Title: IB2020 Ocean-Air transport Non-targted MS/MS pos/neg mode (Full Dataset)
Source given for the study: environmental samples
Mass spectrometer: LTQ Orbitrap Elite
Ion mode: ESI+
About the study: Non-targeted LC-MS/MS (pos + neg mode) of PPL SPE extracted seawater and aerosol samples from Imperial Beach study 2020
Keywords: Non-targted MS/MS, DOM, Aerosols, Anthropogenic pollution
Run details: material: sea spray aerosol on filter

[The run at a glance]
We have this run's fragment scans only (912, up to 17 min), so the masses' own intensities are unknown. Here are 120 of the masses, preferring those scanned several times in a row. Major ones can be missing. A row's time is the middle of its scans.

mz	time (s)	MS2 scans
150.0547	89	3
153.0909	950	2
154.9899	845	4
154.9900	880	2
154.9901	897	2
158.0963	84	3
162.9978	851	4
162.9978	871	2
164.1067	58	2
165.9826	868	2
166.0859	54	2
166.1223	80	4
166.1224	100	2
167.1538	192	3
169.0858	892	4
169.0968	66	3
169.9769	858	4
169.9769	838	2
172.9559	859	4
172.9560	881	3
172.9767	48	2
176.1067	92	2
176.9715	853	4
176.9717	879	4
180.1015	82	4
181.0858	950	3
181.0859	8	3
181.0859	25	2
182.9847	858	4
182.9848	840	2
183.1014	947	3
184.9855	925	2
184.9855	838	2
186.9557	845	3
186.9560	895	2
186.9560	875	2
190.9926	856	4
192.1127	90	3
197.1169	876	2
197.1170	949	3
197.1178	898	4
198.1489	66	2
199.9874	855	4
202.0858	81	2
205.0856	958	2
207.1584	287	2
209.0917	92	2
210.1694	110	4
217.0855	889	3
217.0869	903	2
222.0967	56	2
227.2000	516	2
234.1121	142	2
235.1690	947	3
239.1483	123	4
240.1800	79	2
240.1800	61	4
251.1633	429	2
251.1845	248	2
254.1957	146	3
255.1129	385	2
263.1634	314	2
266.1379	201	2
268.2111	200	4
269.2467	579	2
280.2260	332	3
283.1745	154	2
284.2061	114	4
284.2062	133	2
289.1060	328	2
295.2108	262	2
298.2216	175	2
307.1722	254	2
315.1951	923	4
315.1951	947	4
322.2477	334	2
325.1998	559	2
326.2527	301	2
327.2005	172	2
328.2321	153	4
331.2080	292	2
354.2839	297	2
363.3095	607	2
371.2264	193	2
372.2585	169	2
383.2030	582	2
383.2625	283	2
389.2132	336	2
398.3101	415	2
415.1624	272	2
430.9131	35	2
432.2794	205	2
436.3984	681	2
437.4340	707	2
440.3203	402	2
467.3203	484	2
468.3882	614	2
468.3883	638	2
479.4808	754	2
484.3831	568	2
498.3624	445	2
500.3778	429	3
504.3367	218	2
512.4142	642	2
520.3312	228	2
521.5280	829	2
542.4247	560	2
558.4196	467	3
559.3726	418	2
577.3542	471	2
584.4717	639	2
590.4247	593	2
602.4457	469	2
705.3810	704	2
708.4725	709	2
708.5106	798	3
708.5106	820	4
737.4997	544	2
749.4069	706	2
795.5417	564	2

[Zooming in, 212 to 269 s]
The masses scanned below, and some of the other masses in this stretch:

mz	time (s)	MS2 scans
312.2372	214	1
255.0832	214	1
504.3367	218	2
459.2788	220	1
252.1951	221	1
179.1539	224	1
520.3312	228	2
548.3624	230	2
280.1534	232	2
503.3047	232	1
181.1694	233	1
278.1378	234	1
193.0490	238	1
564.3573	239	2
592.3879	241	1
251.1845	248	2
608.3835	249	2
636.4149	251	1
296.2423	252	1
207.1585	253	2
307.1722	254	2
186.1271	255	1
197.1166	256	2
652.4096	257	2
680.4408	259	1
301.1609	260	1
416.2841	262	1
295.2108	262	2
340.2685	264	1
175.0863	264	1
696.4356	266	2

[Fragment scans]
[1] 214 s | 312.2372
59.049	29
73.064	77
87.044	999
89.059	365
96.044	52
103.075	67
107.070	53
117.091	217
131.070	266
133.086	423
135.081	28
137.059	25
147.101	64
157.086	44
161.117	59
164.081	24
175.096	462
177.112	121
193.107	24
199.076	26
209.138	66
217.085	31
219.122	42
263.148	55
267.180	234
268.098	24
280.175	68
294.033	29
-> C14H34NO6+; most likely C14H30O6 as [M+NH4]+. No structure assigned.
Peak assignments: 73.064 C4H9O+; 87.044 C4H7O2+; 89.059 C4H9O2+; 103.075 C5H11O2+; 107.070 C4H11O3+; 117.091 C6H13O2+; 131.070 C6H11O3+; 133.086 C6H13O3+; 147.101 C7H15O3+; 157.086 C8H13O3+; 161.117 C8H17O3+; 209.138 C9H21O5+; 267.180 C12H27O6+ (C2H7N lost)

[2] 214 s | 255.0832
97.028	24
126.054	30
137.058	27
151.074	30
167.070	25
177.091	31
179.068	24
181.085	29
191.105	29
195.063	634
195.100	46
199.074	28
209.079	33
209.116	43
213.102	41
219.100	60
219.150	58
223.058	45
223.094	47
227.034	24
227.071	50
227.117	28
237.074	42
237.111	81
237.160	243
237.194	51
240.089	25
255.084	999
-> C10H16NaO6+; most likely C10H16O6 as [M+Na]+. No structure assigned.
Peak assignments: 137.058 C8H9O2+; 151.074 C9H11O2+; 181.085 C10H13O3+; 195.063 C8H12NaO4+ (C2H4O2 lost); 255.084 precursor

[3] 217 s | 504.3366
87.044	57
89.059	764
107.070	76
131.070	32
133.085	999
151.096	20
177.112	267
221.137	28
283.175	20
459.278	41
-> Tentatively CCOCCOCCOCCOCCOCCOCCOCCOCCOCCOCCO (C22H46O11, [M+NH4]+). Likely class: Organooxygen compounds.
Peak assignments: 87.044 C4H7O2+; 89.059 C4H9O2+; 107.070 C4H11O3+; 133.085 C6H13O3+; 177.112 C8H17O4+; 459.278 C20H43O11+ (C2H7N lost)
Chance of each structure for C22H46O11 [M+NH4]+: CCOCCOCCOCCOCCOCCOCCOCCOCCOCCOCCO, p=0.64; OCCOCCOCCOCCOCCCCOCCOCCOCCOCCOCCO, p=0.03; something else, p=0.33

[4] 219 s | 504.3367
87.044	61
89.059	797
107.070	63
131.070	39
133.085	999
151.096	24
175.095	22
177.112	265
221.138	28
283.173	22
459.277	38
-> Tentatively CCOCCOCCOCCOCCOCCOCCOCCOCCOCCOCCO (C22H46O11, [M+NH4]+).
Peak assignments: 87.044 C4H7O2+; 89.059 C4H9O2+; 107.070 C4H11O3+; 133.085 C6H13O3+; 177.112 C8H17O4+
Chance of each structure for C22H46O11 [M+NH4]+: CCOCCOCCOCCOCCOCCOCCOCCOCCOCCOCCO, p=0.64; OCCOCCOCCOCCOCCCCOCCOCCOCCOCCOCCO, p=0.03; something else, p=0.33

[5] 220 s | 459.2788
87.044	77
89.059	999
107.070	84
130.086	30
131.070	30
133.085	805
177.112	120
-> Likely decaethylene glycol, OCCOCCOCCOCCOCCOCCOCCOCCOCCOCCO (C20H42O11, [M+H]+).
Peak assignments: 87.044 C4H7O2+; 89.059 C4H9O2+ from *CCOCCO; 107.070 C4H11O3+ from *OCCOCCO; 133.085 C6H13O3+ from *CCOCCOCCO; 177.112 C8H17O4+ from *CCOCCOCCOCCO
Chance of each structure for C20H42O11 [M+H]+: decaethylene glycol, OCCOCCOCCOCCOCCOCCOCCOCCOCCOCCO, p=0.72; something else, p=0.28

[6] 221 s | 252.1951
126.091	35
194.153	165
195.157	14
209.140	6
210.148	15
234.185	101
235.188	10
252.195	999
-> The ion is C15H26NO2+.
Peak assignments: 126.091 C7H12NO+; 194.153 C12H20NO+ (C3H6O lost); 210.148 C12H20NO2+ (C3H6 lost); 234.185 C15H24NO+ (H2O lost); 252.195 precursor

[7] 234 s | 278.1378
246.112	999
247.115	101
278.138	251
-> C15H20NO4+; most likely C15H19NO4 as [M+H]+. No structure assigned.
Peak assignments: 246.112 C14H16NO3+ (CH4O lost); 278.138 precursor

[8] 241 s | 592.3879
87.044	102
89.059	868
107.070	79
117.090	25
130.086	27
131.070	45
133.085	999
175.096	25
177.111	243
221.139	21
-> C26H58NO13+; most likely C26H54O13 as [M+NH4]+. No structure assigned. Likely class: Organooxygen compounds.
Peak assignments: 87.044 C4H7O2+; 89.059 C4H9O2+; 107.070 C4H11O3+; 131.070 C6H11O3+; 133.085 C6H13O3+; 177.111 C8H17O4+
Chance of each structure for C26H54O13 [M+NH4]+: CCOCCOCCOCCOCCOCCOCCOCCOCCOCCOCCOCCOCCO, p=0.43; OCCOCCOCCOCCOCCOCCCCOCCOCCOCCOCCOCCOCCO, p=0.05; something else, p=0.52

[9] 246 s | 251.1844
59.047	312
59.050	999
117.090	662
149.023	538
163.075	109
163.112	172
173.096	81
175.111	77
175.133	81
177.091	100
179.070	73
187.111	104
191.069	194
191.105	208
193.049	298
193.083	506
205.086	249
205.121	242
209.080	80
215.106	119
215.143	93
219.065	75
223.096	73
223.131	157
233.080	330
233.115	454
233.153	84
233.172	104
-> C12H27O5+; most likely C12H26O5 as [M+H]+. No structure assigned.

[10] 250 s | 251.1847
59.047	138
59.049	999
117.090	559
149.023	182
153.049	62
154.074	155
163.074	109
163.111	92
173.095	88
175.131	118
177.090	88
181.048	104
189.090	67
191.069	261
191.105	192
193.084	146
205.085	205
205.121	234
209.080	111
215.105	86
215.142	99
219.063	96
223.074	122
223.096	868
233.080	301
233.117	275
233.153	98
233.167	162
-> C12H27O5+; most likely C12H26O5 as [M+H]+. No structure assigned.

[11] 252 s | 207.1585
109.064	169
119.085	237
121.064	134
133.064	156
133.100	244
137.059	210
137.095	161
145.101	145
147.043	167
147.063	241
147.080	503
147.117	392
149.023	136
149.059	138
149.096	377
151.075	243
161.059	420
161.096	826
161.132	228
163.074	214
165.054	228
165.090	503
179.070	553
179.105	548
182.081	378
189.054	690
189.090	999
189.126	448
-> The ion is C10H23O4+. A better scan would help confirm this.

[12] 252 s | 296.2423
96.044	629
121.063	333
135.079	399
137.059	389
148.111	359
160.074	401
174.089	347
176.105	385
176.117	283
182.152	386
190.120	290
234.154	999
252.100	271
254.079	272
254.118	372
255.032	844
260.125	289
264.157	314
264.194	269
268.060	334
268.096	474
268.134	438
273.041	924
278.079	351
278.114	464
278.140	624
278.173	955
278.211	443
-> Low-mass fragments fit 96.044 C5H6NO+.

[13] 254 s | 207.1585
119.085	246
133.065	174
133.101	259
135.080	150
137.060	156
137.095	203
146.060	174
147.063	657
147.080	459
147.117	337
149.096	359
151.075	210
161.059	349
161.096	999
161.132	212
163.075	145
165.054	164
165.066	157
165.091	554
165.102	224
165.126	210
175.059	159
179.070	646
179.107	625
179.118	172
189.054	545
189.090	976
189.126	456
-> The ion is C10H23O4+. A better scan would help confirm this.

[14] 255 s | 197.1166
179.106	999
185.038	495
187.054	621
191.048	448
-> C11H17O3+; most likely C11H16O3 as [M+H]+. No structure assigned.

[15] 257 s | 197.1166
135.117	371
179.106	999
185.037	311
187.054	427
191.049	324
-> C11H17O3+; most likely C11H16O3 as [M+H]+. No structure assigned.
Peak assignments: 135.117 C10H15+ (CH2O3 lost); 179.106 C11H15O2+ (H2O lost)
Chance of each structure for C11H16O3 [M+H]+: Loliolide, CC1(C)CC(O)CC2(C)OC(=O)C=C12, p=0.48; CC1(C)CC(O)CC2(C)OC1=CC2=O, p=0.28; something else, p=0.24

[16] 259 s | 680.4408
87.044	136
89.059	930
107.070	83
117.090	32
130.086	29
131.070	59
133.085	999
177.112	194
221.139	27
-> C30H66NO15+; most likely C30H62O15 as [M+NH4]+. No structure assigned. Likely class: Organooxygen compounds.
Peak assignments: 87.044 C4H7O2+; 89.059 C4H9O2+; 107.070 C4H11O3+; 131.070 C6H11O3+; 133.085 C6H13O3+; 177.112 C8H17O4+
Chance of each structure for C30H62O15 [M+NH4]+: CCOCCOCCOCCOCCOCCOCCOCCOCCOCCOCCOCCOCCOCCOCCO, p=0.43; OCCOCCOCCOCCOCCOCCOCCCCOCCOCCOCCOCCOCCOCCOCCO, p=0.17; something else, p=0.40

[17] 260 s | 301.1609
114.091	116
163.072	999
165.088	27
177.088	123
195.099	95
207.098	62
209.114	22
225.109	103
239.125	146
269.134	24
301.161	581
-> Ion formula probably C11H21N6O4+.
Peak assignments: 114.091 C6H12NO+; 163.072 C6H7N6+; 195.099 C7H11N6O+; 207.098 C8H11N6O+; 225.109 C8H13N6O2+ (C3H8O2 lost); 239.125 C9H15N6O2+ (C2H6O2 lost); 301.161 precursor
Chance of each structure for C11H20N6O4 [M+H]+: COCNc1nc(NC(C)=O)nc(N(COC)COC)n1, p=0.10; something else, p=0.90

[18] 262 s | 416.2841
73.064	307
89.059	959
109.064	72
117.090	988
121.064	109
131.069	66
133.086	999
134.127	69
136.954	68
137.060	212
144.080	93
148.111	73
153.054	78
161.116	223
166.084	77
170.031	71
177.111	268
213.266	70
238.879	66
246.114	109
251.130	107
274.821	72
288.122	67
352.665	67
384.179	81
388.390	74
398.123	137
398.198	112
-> Likely 3,6,9,12,15,18,21,24-octaoxahexacosan-1-ol, CCOCCOCCOCCOCCOCCOCCOCCOCCO (C18H38O9, [M+NH4]+).
Peak assignments: 73.064 C4H9O+ from *CCOCC; 89.059 C4H9O2+; 109.064 C7H9O+; 117.090 C6H13O2+ from *CCOCCOCC; 121.064 C8H9O+; 131.069 C6H11O3+; 133.086 C6H13O3+; 137.060 C8H9O2+; 153.054 C8H9O3+; 161.116 C8H17O3+ from *CCOCCOCCOCC; 177.111 C8H17O4+
Chance of each structure for C18H38O9 [M+NH4]+: 3,6,9,12,15,18,21,24-octaoxahexacosan-1-ol, CCOCCOCCOCCOCCOCCOCCOCCOCCO, p=0.70; something else, p=0.30

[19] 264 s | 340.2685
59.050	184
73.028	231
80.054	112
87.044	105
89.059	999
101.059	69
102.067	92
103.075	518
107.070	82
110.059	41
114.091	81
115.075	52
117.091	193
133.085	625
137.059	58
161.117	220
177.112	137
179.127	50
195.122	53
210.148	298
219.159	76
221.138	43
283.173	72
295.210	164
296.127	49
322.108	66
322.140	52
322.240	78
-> Ion formula probably C16H38NO6+.
Peak assignments: 59.050 C3H7O+; 73.028 C3H5O2+; 87.044 C4H7O2+; 89.059 C4H9O2+; 101.059 C5H9O2+; 103.075 C5H11O2+; 107.070 C4H11O3+; 115.075 C6H11O2+; 117.091 C6H13O2+; 133.085 C6H13O3+; 137.059 C8H9O2+; 161.117 C8H17O3+; 177.112 C8H17O4+; 179.127 C8H19O4+; 195.122 C8H19O5+; 295.210 C14H31O6+ (C2H7N lost)

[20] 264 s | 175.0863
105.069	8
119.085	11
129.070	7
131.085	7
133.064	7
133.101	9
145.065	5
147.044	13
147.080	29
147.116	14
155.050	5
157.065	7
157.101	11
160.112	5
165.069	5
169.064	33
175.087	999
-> The ion is C10H11N2O+.

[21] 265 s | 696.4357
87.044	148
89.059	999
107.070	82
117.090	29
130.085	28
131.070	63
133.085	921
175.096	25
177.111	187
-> Likely HO-PEG15-OH, OCCOCCOCCOCCOCCOCCOCCOCCOCCOCCOCCOCCOCCOCCOCCO (C30H62O16, [M+NH4]+). Likely class: Organooxygen compounds.
Peak assignments: 87.044 C4H7O2+; 89.059 C4H9O2+ from *CCOCCO; 107.070 C4H11O3+ from *OCCOCCO; 131.070 C6H11O3+; 133.085 C6H13O3+ from *CCOCCOCCO; 177.111 C8H17O4+ from *CCOCCOCCOCCO
Chance of each structure for C30H62O16 [M+NH4]+: HO-PEG15-OH, OCCOCCOCCOCCOCCOCCOCCOCCOCCOCCOCCOCCOCCOCCOCCO, p=0.89; something else, p=0.11

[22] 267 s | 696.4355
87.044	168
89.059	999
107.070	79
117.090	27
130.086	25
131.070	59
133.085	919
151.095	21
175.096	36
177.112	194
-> Likely HO-PEG15-OH, OCCOCCOCCOCCOCCOCCOCCOCCOCCOCCOCCOCCOCCOCCOCCO (C30H62O16, [M+NH4]+).
Peak assignments: 87.044 C4H7O2+; 89.059 C4H9O2+ from *CCOCCO; 107.070 C4H11O3+ from *OCCOCCO; 131.070 C6H11O3+; 133.085 C6H13O3+ from *CCOCCOCCO; 177.112 C8H17O4+ from *CCOCCOCCOCCO
Chance of each structure for C30H62O16 [M+NH4]+: HO-PEG15-OH, OCCOCCOCCOCCOCCOCCOCCOCCOCCOCCOCCOCCOCCOCCOCCO, p=0.89; something else, p=0.11

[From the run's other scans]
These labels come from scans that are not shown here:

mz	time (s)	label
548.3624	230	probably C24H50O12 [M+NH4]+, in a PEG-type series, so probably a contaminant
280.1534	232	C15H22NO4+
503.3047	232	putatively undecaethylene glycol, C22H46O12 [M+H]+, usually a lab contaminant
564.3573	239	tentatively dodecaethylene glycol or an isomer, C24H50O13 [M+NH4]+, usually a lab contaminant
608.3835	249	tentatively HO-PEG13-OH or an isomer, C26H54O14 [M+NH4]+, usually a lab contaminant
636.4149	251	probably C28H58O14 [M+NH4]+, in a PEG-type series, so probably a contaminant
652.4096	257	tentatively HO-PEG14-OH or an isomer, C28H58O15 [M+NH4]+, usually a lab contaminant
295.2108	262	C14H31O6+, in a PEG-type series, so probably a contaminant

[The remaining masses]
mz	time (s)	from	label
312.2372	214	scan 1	probably C14H30O6 [M+NH4]+
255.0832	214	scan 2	probably C10H16O6 [M+Na]+
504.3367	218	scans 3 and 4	tentatively CCOCCOCCOCCOCCOCCOCCOCCOCCOCCOCCO, C22H46O11 [M+NH4]+, usually a lab contaminant
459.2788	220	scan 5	likely decaethylene glycol, C20H42O11 [M+H]+, usually a lab contaminant
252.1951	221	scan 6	C15H26NO2+
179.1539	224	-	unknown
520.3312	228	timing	probably [M+NH4]+ of the molecule that gives 503.3047 (putatively undecaethylene glycol), usually a lab contaminant
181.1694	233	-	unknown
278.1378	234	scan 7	probably C15H19NO4 [M+H]+
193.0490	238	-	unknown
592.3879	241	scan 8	probably C26H54O13 [M+NH4]+, in a PEG-type series, so probably a contaminant
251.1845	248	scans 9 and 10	probably C12H26O5 [M+H]+, in a PEG-type series, so probably a contaminant
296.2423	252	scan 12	unknown
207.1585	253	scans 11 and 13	probably C10H23O4+, in a PEG-type series, so probably a contaminant
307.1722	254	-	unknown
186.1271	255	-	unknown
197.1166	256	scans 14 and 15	probably C11H16O3 [M+H]+
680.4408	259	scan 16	probably C30H62O15 [M+NH4]+, in a PEG-type series, so probably a contaminant
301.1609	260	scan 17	tentatively C11H21N6O4+
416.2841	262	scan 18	likely 3,6,9,12,15,18,21,24-octaoxahexacosan-1-ol, C18H38O9 [M+NH4]+, usually a lab contaminant
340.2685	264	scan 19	tentatively C16H38NO6+
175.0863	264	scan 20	probably C10H11N2O+
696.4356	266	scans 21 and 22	likely HO-PEG15-OH, C30H62O16 [M+NH4]+, usually a lab contaminant

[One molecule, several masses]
- At 232 s, 2 masses probably come from one molecule, putatively undecaethylene glycol (C22H46O12), usually a lab contaminant: 503.3047 [M+H]+ and 520.3312 [M+NH4]+.